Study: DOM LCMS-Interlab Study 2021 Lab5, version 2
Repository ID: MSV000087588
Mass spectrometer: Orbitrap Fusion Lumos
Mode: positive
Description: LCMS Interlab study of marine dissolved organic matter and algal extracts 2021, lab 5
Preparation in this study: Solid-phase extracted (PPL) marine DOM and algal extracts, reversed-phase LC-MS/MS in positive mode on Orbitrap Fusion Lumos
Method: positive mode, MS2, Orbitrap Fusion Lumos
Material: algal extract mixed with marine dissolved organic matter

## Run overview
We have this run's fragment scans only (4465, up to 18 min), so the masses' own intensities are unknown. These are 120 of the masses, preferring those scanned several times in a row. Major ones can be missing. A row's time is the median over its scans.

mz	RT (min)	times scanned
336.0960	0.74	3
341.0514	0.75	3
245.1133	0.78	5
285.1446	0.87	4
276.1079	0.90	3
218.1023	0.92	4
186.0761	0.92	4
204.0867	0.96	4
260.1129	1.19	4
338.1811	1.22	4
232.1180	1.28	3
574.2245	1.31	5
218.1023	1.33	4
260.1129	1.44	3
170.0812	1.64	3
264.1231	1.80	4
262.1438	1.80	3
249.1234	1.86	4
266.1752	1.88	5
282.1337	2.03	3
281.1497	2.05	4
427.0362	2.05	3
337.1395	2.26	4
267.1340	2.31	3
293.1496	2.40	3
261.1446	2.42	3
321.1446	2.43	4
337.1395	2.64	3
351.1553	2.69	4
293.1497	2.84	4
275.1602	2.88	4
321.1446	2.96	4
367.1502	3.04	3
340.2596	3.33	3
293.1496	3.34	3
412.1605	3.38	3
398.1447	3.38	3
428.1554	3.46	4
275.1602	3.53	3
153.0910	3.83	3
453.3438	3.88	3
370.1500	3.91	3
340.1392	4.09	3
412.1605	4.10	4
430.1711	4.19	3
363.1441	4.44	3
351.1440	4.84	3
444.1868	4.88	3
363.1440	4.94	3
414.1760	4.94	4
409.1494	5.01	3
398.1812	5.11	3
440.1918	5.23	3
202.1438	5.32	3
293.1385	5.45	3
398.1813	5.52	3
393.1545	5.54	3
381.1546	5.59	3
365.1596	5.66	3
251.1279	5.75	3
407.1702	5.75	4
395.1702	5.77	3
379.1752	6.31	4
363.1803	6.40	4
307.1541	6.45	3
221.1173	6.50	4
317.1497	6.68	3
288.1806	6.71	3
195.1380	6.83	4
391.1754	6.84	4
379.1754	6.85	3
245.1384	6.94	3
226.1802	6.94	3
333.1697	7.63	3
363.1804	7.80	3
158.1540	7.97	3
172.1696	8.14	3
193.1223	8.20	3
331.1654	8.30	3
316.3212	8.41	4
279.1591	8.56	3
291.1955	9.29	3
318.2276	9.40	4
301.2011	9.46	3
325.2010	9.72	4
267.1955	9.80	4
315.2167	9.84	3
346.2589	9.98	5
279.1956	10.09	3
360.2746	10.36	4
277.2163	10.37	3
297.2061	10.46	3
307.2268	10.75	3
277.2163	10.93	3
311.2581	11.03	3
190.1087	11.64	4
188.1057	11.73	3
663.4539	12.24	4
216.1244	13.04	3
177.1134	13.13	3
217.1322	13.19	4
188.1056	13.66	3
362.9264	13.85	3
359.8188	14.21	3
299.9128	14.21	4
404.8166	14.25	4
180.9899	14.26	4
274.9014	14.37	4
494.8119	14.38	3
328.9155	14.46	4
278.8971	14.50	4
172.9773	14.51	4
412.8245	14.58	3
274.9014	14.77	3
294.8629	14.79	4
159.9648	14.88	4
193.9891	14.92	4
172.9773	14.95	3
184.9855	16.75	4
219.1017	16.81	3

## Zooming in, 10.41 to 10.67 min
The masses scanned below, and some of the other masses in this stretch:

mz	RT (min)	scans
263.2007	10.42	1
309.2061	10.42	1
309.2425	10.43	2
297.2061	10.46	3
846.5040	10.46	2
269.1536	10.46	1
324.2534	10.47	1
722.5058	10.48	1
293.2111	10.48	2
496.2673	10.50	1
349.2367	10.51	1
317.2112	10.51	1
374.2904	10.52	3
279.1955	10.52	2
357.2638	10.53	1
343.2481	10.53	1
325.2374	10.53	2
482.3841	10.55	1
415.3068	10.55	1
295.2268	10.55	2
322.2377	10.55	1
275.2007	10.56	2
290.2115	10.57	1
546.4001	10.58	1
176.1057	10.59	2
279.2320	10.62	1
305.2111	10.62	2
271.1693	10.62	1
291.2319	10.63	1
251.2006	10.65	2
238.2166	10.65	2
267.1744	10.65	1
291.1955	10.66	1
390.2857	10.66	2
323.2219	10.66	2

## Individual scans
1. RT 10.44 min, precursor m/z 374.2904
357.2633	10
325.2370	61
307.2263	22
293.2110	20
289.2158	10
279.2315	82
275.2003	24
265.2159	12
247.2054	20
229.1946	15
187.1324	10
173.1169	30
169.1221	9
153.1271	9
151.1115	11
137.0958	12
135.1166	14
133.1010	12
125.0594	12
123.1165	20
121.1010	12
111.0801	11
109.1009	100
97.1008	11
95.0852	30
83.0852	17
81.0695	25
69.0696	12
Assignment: Likely formula C20H36O5 ([M+NH4]+, ion C20H40NO5+). (p = 0.96).
Peaks:
- 357.2633 = C20H37O5+ loss of NH3
- 325.2370 = C19H33O4+
- 307.2263 = C19H31O3+
- 293.2110 = C18H29O3+
- 289.2158 = C19H29O2+
- 279.2315 = C18H31O2+
- 275.2003 = C18H27O2+
- 265.2159 = C17H29O2+
- 247.2054 = C17H27O+
- 229.1946 = C17H25+
- 187.1324 = C10H19O3+ loss of C10H21NO2
- 173.1169 = C9H17O3+
- 169.1221 = C10H17O2+
- 153.1271 = C10H17O+
- 151.1115 = C10H15O+
- 137.0958 = C9H13O+
- 135.1166 = C10H15+
- 133.1010 = C10H13+
- 125.0594 = C7H9O2+
- 123.1165 = C9H15+
- 121.1010 = C9H13+
- 111.0801 = C7H11O+
- 109.1009 = C8H13+
- 97.1008 = C7H13+
- 95.0852 = C7H11+
- 83.0852 = C6H11+
- 81.0695 = C6H9+
- 69.0696 = C5H9+

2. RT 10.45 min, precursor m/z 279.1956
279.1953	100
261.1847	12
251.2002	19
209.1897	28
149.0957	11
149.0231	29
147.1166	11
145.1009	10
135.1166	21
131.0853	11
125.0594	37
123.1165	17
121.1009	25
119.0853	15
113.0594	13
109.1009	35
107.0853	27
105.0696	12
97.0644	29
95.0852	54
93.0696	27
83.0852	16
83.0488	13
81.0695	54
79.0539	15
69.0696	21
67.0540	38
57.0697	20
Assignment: Level 3: related to the [M+H]+ ion of b-Caryophyllene oxide, C=C1CCC2OC2(C)CCC2C1CC2(C)C, with +C2H2O2 (+58.0055 Da). Formula C17H26O3, [M+H]+. The link is tentative.
Peaks:
- 279.1953 = precursor
- 261.1847 = C17H25O2+ loss of H2O
- 147.1166 = C11H15+ loss of C6H12O3
- 145.1009 = C11H13+ loss of C6H14O3
- 135.1166 = C10H15+ loss of C7H12O3
- 131.0853 = C10H11+ loss of C7H16O3
- 125.0594 = C7H9O2+ loss of C10H18O
- 123.1165 = C9H15+ loss of C8H12O3
- 121.1009 = C9H13+ loss of C8H14O3
- 119.0853 = C9H11+ loss of C8H16O3
- 113.0594 = C6H9O2+ loss of C11H18O
- 109.1009 = C8H13+ loss of C9H14O3
- 107.0853 = C8H11+ loss of C9H16O3
- 105.0696 = C8H9+ loss of C9H18O3
- 97.0644 = C6H9O+ loss of C11H18O2
- 95.0852 = C7H11+ loss of C10H16O3
- 93.0696 = C7H9+ loss of C10H18O3
- 83.0852 = C6H11+ loss of C11H16O3
- 83.0488 = C5H7O+ loss of C12H20O2
- 81.0695 = C6H9+ loss of C11H18O3
- 79.0539 = C6H7+
- 69.0696 = C5H9+
- 67.0540 = C5H7+
- 57.0697 = C4H9+

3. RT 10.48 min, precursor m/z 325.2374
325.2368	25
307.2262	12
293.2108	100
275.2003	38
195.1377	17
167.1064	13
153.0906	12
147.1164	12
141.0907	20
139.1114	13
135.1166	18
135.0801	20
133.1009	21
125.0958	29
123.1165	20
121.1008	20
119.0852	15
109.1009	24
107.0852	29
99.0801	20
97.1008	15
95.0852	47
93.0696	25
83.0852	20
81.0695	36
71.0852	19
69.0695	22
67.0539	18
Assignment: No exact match. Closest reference: FA 18:2;O3 ([M+H-H2O]+ 311.2217), shifted by +14.0157 (+CH2). That gives C19H33O4+. The formula is firmer than the structure.
Peaks:
- 325.2368 = precursor
- 307.2262 = C19H31O3+ loss of H2O
- 293.2108 = C18H29O3+ loss of CH4O
- 275.2003 = C18H27O2+
- 195.1377 = C12H19O2+ loss of C7H14O2
- 147.1164 = C11H15+ loss of C8H18O4
- 139.1114 = C9H15O+ loss of C10H18O3
- 135.1166 = C10H15+ loss of C9H18O4
- 135.0801 = C9H11O+ loss of C10H22O3
- 133.1009 = C10H13+ loss of C9H20O4
- 125.0958 = C8H13O+
- 123.1165 = C9H15+
- 121.1008 = C9H13+
- 119.0852 = C9H11+
- 109.1009 = C8H13+
- 107.0852 = C8H11+
- 97.1008 = C7H13+
- 95.0852 = C7H11+
- 93.0696 = C7H9+
- 83.0852 = C6H11+
- 81.0695 = C6H9+
- 69.0695 = C5H9+
- 67.0539 = C5H7+

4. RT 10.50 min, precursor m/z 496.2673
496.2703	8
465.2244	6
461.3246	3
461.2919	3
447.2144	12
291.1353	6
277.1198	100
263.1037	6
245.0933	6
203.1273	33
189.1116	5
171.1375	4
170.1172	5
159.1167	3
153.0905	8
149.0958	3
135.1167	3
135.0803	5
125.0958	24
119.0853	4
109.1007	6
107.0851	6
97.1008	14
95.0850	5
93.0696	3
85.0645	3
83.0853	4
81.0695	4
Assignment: Likely formula C23H39ClO8 ([M+NH4]+, ion C23H43ClNO8+). (p = 0.76).
Peaks:
- 496.2703 = precursor
- 465.2244 = C22H38ClO8+ loss of CH5N
- 447.2144 = C22H36ClO7+
- 291.1353 = C14H24ClO4+
- 277.1198 = C13H22ClO4+
- 263.1037 = C12H20ClO4+
- 245.0933 = C12H18ClO3+
- 203.1273 = C10H19O4+
- 189.1116 = C9H17O4+
- 170.1172 = C9H16NO2+
- 153.0905 = C9H13O2+
- 135.0803 = C9H11O+
- 125.0958 = C8H13O+
- 109.1007 = C8H13+
- 107.0851 = C8H11+
- 97.1008 = C7H13+
- 95.0850 = C7H11+
- 81.0695 = C6H9+

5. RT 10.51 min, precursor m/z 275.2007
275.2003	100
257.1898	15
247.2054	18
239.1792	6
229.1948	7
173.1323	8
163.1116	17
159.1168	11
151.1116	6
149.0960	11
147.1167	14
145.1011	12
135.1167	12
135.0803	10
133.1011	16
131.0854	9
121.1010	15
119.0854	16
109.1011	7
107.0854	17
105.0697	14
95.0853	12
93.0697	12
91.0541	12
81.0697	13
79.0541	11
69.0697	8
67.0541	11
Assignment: Ion formula C18H27O2+; adduct and structure open. (p = 1.00).
Peaks:
- 275.2003 = precursor
- 257.1898 = C18H25O+ loss of H2O
- 247.2054 = C17H27O+ loss of CO
- 239.1792 = C18H23+ loss of 2 H2O
- 229.1948 = C17H25+ loss of CH2O2
- 173.1323 = C13H17+ loss of C5H10O2
- 163.1116 = C11H15O+ loss of C7H12O
- 159.1168 = C12H15+ loss of C6H12O2
- 151.1116 = C10H15O+ loss of C8H12O
- 149.0960 = C10H13O+ loss of C8H14O
- 147.1167 = C11H15+ loss of C7H12O2
- 145.1011 = C11H13+ loss of C7H14O2
- 135.1167 = C10H15+ loss of C8H12O2
- 135.0803 = C9H11O+ loss of C9H16O
- 133.1011 = C10H13+ loss of C8H14O2
- 131.0854 = C10H11+ loss of C8H16O2
- 121.1010 = C9H13+ loss of C9H14O2
- 119.0854 = C9H11+ loss of C9H16O2
- 109.1011 = C8H13+ loss of C10H14O2
- 107.0854 = C8H11+ loss of C10H16O2
- 105.0697 = C8H9+ loss of C10H18O2
- 95.0853 = C7H11+ loss of C11H16O2
- 93.0697 = C7H9+ loss of C11H18O2
- 91.0541 = C7H7+ loss of C11H20O2
- 81.0697 = C6H9+ loss of C12H18O2
- 79.0541 = C6H7+ loss of C12H20O2
- 69.0697 = C5H9+
- 67.0541 = C5H7+

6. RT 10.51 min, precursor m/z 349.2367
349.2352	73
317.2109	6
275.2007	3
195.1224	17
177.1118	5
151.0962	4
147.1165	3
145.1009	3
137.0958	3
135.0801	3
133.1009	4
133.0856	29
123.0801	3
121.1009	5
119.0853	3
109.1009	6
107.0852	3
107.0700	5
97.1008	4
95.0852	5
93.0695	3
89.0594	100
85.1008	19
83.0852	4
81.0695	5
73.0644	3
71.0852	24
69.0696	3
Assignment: Likely formula C21H32O4 ([M+H]+, ion C21H33O4+). (p = 0.84).
Peaks:
- 349.2352 = precursor
- 317.2109 = C20H29O3+ loss of CH4O
- 151.0962 = C6H15O4+ loss of C15H18
- 133.1009 = C10H13+
- 121.1009 = C9H13+
- 109.1009 = C8H13+
- 107.0700 = C4H11O3+
- 97.1008 = C7H13+
- 95.0852 = C7H11+
- 85.1008 = C6H13+
- 81.0695 = C6H9+
- 71.0852 = C5H11+

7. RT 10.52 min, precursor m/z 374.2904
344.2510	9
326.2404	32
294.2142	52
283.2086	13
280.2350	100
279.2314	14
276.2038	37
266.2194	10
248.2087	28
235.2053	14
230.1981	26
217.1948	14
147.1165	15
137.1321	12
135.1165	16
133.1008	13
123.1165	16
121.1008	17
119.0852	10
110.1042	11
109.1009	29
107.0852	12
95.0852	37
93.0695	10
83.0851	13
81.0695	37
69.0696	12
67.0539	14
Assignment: Likely formula C20H36O5 ([M+NH4]+, ion C20H40NO5+). Much of the strong signal is not assigned to this ion.

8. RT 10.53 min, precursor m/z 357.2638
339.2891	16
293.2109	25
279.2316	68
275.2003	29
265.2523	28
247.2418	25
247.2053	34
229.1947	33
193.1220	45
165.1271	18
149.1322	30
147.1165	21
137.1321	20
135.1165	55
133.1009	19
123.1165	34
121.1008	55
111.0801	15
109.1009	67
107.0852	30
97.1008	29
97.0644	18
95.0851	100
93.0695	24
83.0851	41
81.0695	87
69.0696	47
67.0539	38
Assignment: Elutes with scan 1, and the two masses fit one molecule, C20H36O5, as [M+NH4]+ there and [M+H]+ here. So this ion is probably C20H37O5+.
Peaks:
- 279.2316 = C18H31O2+ loss of C2H6O3
- 165.1271 = C11H17O+ loss of C9H20O4
- 149.1322 = C11H17+
- 147.1165 = C11H15+
- 137.1321 = C10H17+
- 135.1165 = C10H15+
- 123.1165 = C9H15+
- 121.1008 = C9H13+
- 111.0801 = C7H11O+
- 109.1009 = C8H13+
- 107.0852 = C8H11+
- 97.1008 = C7H13+
- 97.0644 = C6H9O+
- 95.0851 = C7H11+
- 93.0695 = C7H9+
- 83.0851 = C6H11+
- 81.0695 = C6H9+
- 69.0696 = C5H9+
- 67.0539 = C5H7+

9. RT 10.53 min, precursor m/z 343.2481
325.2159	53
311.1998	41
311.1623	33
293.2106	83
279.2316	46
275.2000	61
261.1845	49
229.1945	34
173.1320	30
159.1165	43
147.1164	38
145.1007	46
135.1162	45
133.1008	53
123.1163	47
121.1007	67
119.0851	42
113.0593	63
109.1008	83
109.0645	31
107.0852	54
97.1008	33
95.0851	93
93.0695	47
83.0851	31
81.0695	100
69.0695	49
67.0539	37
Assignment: Likely formula C19H34O5 ([M+H]+, ion C19H35O5+). (p = 0.92).
Peaks:
- 293.2106 = C18H29O3+
- 279.2316 = C18H31O2+ loss of CH2O2 + H2O
- 275.2000 = C18H27O2+
- 261.1845 = C17H25O2+
- 229.1945 = C17H25+
- 173.1320 = C13H17+
- 159.1165 = C12H15+
- 147.1164 = C11H15+
- 145.1007 = C11H13+
- 135.1162 = C10H15+
- 133.1008 = C10H13+
- 123.1163 = C9H15+
- 121.1007 = C9H13+
- 119.0851 = C9H11+
- 113.0593 = C6H9O2+
- 109.1008 = C8H13+
- 109.0645 = C7H9O+
- 107.0852 = C8H11+
- 97.1008 = C7H13+
- 95.0851 = C7H11+
- 93.0695 = C7H9+
- 83.0851 = C6H11+
- 81.0695 = C6H9+
- 69.0695 = C5H9+
- 67.0539 = C5H7+

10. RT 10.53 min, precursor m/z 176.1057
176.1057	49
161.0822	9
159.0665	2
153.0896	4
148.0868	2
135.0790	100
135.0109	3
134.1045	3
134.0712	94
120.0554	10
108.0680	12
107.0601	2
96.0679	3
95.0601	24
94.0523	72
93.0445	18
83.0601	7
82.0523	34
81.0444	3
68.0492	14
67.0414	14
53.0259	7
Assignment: Low-mass fragments fit 161.0822 C8H9N4+, 134.0712 C7H8N3+, 120.0554 C6H6N3+, 68.0492 C4H6N+.

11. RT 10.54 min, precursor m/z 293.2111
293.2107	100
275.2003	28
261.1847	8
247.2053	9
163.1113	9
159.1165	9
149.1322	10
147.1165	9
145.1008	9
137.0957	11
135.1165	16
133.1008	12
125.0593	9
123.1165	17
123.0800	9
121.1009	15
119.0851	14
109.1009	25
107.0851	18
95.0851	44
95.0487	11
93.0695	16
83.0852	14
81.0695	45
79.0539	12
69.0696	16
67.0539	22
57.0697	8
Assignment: Ion formula C18H29O3+; adduct and structure open. (p = 1.00).
Peaks:
- 293.2107 = precursor
- 275.2003 = C18H27O2+ loss of H2O
- 261.1847 = C17H25O2+ loss of CH4O
- 247.2053 = C17H27O+ loss of CH2O2
- 163.1113 = C11H15O+ loss of C7H14O2
- 159.1165 = C12H15+ loss of C6H14O3
- 149.1322 = C11H17+ loss of C7H12O3
- 147.1165 = C11H15+ loss of C7H14O3
- 145.1008 = C11H13+ loss of C7H16O3
- 137.0957 = C9H13O+ loss of C9H16O2
- 135.1165 = C10H15+ loss of C8H14O3
- 133.1008 = C10H13+ loss of C8H16O3
- 125.0593 = C7H9O2+ loss of C11H20O
- 123.1165 = C9H15+ loss of C9H14O3
- 123.0800 = C8H11O+ loss of C10H18O2
- 121.1009 = C9H13+ loss of C9H16O3
- 119.0851 = C9H11+ loss of C9H18O3
- 109.1009 = C8H13+ loss of C10H16O3
- 107.0851 = C8H11+ loss of C10H18O3
- 95.0851 = C7H11+ loss of C11H18O3
- 95.0487 = C6H7O+ loss of C12H22O2
- 93.0695 = C7H9+
- 83.0852 = C6H11+
- 81.0695 = C6H9+
- 79.0539 = C6H7+
- 69.0696 = C5H9+
- 67.0539 = C5H7+
- 57.0697 = C4H9+

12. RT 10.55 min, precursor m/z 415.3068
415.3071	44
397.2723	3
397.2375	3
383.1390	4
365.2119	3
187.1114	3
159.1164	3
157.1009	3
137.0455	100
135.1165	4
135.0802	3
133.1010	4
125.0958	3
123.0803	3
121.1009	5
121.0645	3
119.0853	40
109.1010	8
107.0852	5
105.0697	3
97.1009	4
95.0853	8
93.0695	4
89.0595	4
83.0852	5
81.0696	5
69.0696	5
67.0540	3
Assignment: Ranked ion formulas (unconfirmed): C24H39N4O2+ 0.48. Low-mass fragments fit 137.0455 C5H5N4O+, 119.0853 C9H11+, 109.1010 C8H13+, 107.0852 C8H11+, 95.0853 C7H11+, 81.0696 C6H9+, 69.0696 C5H9+.

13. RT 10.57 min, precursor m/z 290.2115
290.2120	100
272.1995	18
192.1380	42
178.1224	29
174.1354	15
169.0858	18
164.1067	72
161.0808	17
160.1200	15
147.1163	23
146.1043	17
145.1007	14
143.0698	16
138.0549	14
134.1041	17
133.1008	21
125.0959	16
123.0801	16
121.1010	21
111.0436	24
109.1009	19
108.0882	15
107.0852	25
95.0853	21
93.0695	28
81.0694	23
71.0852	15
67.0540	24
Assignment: Ion formula C18H28NO2+; adduct and structure open. (p = 0.96).
Peaks:
- 290.2120 = precursor
- 272.1995 = C18H26NO+ loss of H2O
- 192.1380 = C12H18NO+ loss of C6H10O
- 178.1224 = C11H16NO+ loss of C7H12O
- 164.1067 = C10H14NO+ loss of C8H14O
- 147.1163 = C11H15+ loss of C7H13NO2
- 145.1007 = C11H13+ loss of C7H15NO2
- 138.0549 = C7H8NO2+ loss of C11H20
- 133.1008 = C10H13+ loss of C8H15NO2
- 125.0959 = C8H13O+ loss of C10H15NO
- 123.0801 = C8H11O+ loss of C10H17NO
- 121.1010 = C9H13+ loss of C9H15NO2
- 111.0436 = C6H7O2+ loss of C12H21N
- 109.1009 = C8H13+ loss of C10H15NO2
- 107.0852 = C8H11+ loss of C10H17NO2
- 95.0853 = C7H11+ loss of C11H17NO2
- 93.0695 = C7H9+ loss of C11H19NO2
- 81.0694 = C6H9+
- 71.0852 = C5H11+
- 67.0540 = C5H7+

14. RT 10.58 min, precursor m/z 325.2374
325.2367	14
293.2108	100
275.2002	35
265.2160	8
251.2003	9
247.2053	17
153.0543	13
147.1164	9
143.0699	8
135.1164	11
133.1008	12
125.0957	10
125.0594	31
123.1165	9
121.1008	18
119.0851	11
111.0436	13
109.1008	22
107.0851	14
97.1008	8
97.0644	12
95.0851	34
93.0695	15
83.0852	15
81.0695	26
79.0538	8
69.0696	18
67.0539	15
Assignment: Ion formula C19H33O4+; adduct and structure open. (p = 1.00).
Peaks:
- 325.2367 = precursor
- 293.2108 = C18H29O3+ loss of CH4O
- 275.2002 = C18H27O2+
- 265.2160 = C17H29O2+ loss of C2H4O2
- 251.2003 = C16H27O2+ loss of C3H6O2
- 247.2053 = C17H27O+ loss of C2H6O3
- 153.0543 = C8H9O3+ loss of C11H24O
- 147.1164 = C11H15+ loss of C8H18O4
- 143.0699 = C7H11O3+ loss of C12H22O
- 135.1164 = C10H15+ loss of C9H18O4
- 133.1008 = C10H13+ loss of C9H20O4
- 125.0957 = C8H13O+
- 125.0594 = C7H9O2+
- 123.1165 = C9H15+
- 121.1008 = C9H13+
- 119.0851 = C9H11+
- 111.0436 = C6H7O2+
- 109.1008 = C8H13+
- 107.0851 = C8H11+
- 97.1008 = C7H13+
- 97.0644 = C6H9O+
- 95.0851 = C7H11+
- 93.0695 = C7H9+
- 83.0852 = C6H11+
- 81.0695 = C6H9+
- 79.0538 = C6H7+
- 69.0696 = C5H9+
- 67.0539 = C5H7+

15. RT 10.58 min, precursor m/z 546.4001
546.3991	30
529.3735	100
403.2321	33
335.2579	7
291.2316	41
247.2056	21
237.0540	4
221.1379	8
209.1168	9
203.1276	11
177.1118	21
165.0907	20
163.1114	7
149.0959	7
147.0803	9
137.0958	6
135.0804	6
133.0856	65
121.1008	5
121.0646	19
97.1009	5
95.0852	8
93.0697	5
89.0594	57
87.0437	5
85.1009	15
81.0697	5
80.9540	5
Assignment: Tentatively CCCCCCCCCc1ccc(OCCOCCOCCOCCOCCOCCOCCO)cc1 or a related isomer (C29H52O8, [M+NH4]+). (p = 0.52). Class: Benzene and substituted derivatives.
Candidates for C29H52O8 [M+NH4]+, with the chance of each:
- CCCCCCCCCc1ccc(OCCOCCOCCOCCOCCOCCOCCO)cc1 (21%)
- CCCCCCC(C)(C)c1ccc(OCCOCCOCCOCCOCCOCCOCCO)cc1 (18%)
- not listed (61%)
Peaks:
- 546.3991 = precursor
- 529.3735 = C29H53O8+ loss of NH3
- 403.2321 = C20H35O8+ loss of C9H21N
- 291.2316 = C19H31O2+
- 247.2056 = C17H27O+
- 209.1168 = C12H17O3+
- 203.1276 = C10H19O4+
- 165.0907 = C10H13O2+
- 163.1114 = C11H15O+
- 149.0959 = C10H13O+
- 147.0803 = C10H11O+
- 137.0958 = C9H13O+
- 135.0804 = C9H11O+
- 121.1008 = C9H13+
- 121.0646 = C8H9O+
- 97.1009 = C7H13+
- 95.0852 = C7H11+
- 93.0697 = C7H9+
- 87.0437 = C4H7O2+
- 85.1009 = C6H13+
- 81.0697 = C6H9+

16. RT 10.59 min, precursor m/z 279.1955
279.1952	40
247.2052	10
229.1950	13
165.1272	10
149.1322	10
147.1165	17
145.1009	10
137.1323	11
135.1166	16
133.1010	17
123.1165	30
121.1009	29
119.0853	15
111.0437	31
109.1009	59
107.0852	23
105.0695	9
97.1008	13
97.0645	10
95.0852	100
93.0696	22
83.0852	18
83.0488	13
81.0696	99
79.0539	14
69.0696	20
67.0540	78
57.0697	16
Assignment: Ion formula C17H27O3+; adduct and structure open. (p = 0.99).
Peaks:
- 279.1952 = precursor
- 165.1272 = C11H17O+ loss of C6H10O2
- 149.1322 = C11H17+ loss of C6H10O3
- 147.1165 = C11H15+ loss of C6H12O3
- 145.1009 = C11H13+ loss of C6H14O3
- 137.1323 = C10H17+ loss of C7H10O3
- 135.1166 = C10H15+ loss of C7H12O3
- 133.1010 = C10H13+ loss of C7H14O3
- 123.1165 = C9H15+ loss of C8H12O3
- 121.1009 = C9H13+ loss of C8H14O3
- 119.0853 = C9H11+ loss of C8H16O3
- 111.0437 = C6H7O2+ loss of C11H20O
- 109.1009 = C8H13+ loss of C9H14O3
- 107.0852 = C8H11+ loss of C9H16O3
- 105.0695 = C8H9+ loss of C9H18O3
- 97.1008 = C7H13+ loss of C10H14O3
- 97.0645 = C6H9O+ loss of C11H18O2
- 95.0852 = C7H11+ loss of C10H16O3
- 93.0696 = C7H9+ loss of C10H18O3
- 83.0852 = C6H11+ loss of C11H16O3
- 83.0488 = C5H7O+ loss of C12H20O2
- 81.0696 = C6H9+ loss of C11H18O3
- 79.0539 = C6H7+
- 69.0696 = C5H9+
- 67.0540 = C5H7+
- 57.0697 = C4H9+

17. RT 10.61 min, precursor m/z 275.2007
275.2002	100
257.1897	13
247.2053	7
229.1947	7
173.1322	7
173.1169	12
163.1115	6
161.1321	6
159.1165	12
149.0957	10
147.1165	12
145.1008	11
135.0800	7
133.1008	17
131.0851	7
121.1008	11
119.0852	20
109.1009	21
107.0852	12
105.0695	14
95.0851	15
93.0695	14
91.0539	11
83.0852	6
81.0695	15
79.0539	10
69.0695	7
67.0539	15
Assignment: Ion formula C18H27O2+; adduct and structure open. (p = 1.00). Class: Fatty Acyls.
Peaks:
- 275.2002 = precursor
- 257.1897 = C18H25O+ loss of H2O
- 247.2053 = C17H27O+ loss of CO
- 229.1947 = C17H25+ loss of CH2O2
- 173.1322 = C13H17+ loss of C5H10O2
- 163.1115 = C11H15O+ loss of C7H12O
- 161.1321 = C12H17+ loss of C6H10O2
- 159.1165 = C12H15+ loss of C6H12O2
- 149.0957 = C10H13O+ loss of C8H14O
- 147.1165 = C11H15+ loss of C7H12O2
- 145.1008 = C11H13+ loss of C7H14O2
- 135.0800 = C9H11O+ loss of C9H16O
- 133.1008 = C10H13+ loss of C8H14O2
- 131.0851 = C10H11+ loss of C8H16O2
- 121.1008 = C9H13+ loss of C9H14O2
- 119.0852 = C9H11+ loss of C9H16O2
- 109.1009 = C8H13+ loss of C10H14O2
- 107.0852 = C8H11+ loss of C10H16O2
- 105.0695 = C8H9+ loss of C10H18O2
- 95.0851 = C7H11+ loss of C11H16O2
- 93.0695 = C7H9+ loss of C11H18O2
- 91.0539 = C7H7+ loss of C11H20O2
- 83.0852 = C6H11+ loss of C12H16O2
- 81.0695 = C6H9+ loss of C12H18O2
- 79.0539 = C6H7+ loss of C12H20O2
- 69.0695 = C5H9+
- 67.0539 = C5H7+

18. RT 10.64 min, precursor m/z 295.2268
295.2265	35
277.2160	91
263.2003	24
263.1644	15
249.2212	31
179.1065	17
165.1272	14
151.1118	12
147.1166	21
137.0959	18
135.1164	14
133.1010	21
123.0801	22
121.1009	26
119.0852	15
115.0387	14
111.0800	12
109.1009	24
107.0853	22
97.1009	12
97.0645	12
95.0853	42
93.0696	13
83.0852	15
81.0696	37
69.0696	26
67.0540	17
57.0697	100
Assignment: Ion formula C18H31O3+; adduct and structure open. (p = 1.00).
Peaks:
- 295.2265 = precursor
- 277.2160 = C18H29O2+ loss of H2O
- 263.2003 = C17H27O2+ loss of CH4O
- 249.2212 = C17H29O+ loss of CH2O2
- 179.1065 = C11H15O2+ loss of C7H16O
- 165.1272 = C11H17O+ loss of C7H14O2
- 151.1118 = C10H15O+ loss of C8H16O2
- 147.1166 = C11H15+ loss of C7H16O3
- 137.0959 = C9H13O+ loss of C9H18O2
- 135.1164 = C10H15+ loss of C8H16O3
- 133.1010 = C10H13+ loss of C8H18O3
- 123.0801 = C8H11O+ loss of C10H20O2
- 121.1009 = C9H13+ loss of C9H18O3
- 119.0852 = C9H11+ loss of C9H20O3
- 115.0387 = C5H7O3+ loss of C13H24
- 111.0800 = C7H11O+ loss of C11H20O2
- 109.1009 = C8H13+ loss of C10H18O3
- 107.0853 = C8H11+ loss of C10H20O3
- 97.1009 = C7H13+ loss of C11H18O3
- 97.0645 = C6H9O+ loss of C12H22O2
- 95.0853 = C7H11+
- 93.0696 = C7H9+
- 83.0852 = C6H11+
- 81.0696 = C6H9+
- 69.0696 = C5H9+
- 67.0540 = C5H7+
- 57.0697 = C4H9+

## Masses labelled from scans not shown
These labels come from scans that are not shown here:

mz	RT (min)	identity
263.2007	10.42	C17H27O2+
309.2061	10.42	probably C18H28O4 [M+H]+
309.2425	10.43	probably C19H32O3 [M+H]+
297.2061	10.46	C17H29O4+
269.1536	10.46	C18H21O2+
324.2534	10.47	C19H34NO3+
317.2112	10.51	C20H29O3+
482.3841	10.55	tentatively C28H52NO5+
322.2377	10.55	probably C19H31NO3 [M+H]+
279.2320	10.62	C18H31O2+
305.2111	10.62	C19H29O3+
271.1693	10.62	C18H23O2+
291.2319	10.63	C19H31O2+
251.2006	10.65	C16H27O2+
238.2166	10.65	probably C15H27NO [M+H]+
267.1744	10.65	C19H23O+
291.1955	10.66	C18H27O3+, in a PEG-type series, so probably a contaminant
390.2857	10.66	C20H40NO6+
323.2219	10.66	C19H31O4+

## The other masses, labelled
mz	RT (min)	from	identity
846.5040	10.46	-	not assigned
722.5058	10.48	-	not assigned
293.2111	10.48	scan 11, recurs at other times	C18H29O3+ (perhaps background, or a peak's tail)
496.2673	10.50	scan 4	probably C23H39ClO8 [M+NH4]+
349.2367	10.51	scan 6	probably C21H32O4 [M+H]+
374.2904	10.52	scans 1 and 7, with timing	probably [M+NH4]+ of the molecule that gives 357.2638 (C20H36O5)
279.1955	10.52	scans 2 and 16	probably C17H26O3 [M+H]+
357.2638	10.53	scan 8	probably C20H36O5 [M+H]+
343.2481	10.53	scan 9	probably C19H34O5 [M+H]+
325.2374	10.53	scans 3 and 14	C19H33O4+
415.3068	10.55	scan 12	not assigned
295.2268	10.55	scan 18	C18H31O3+
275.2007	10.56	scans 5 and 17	C18H27O2+
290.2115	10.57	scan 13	C18H28NO2+
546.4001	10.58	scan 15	tentatively CCCCCCCCCc1ccc(OCCOCCOCCOCCOCCOCCOCCO)cc1 or an isomer, C29H52O8 [M+NH4]+, usually a lab contaminant
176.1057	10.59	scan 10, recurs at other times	not assigned (perhaps background, or a peak's tail)

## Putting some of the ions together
- At 10.53 min, 2 masses probably come from one molecule, C20H36O5: 357.2638 [M+H]+ and 374.2904 [M+NH4]+.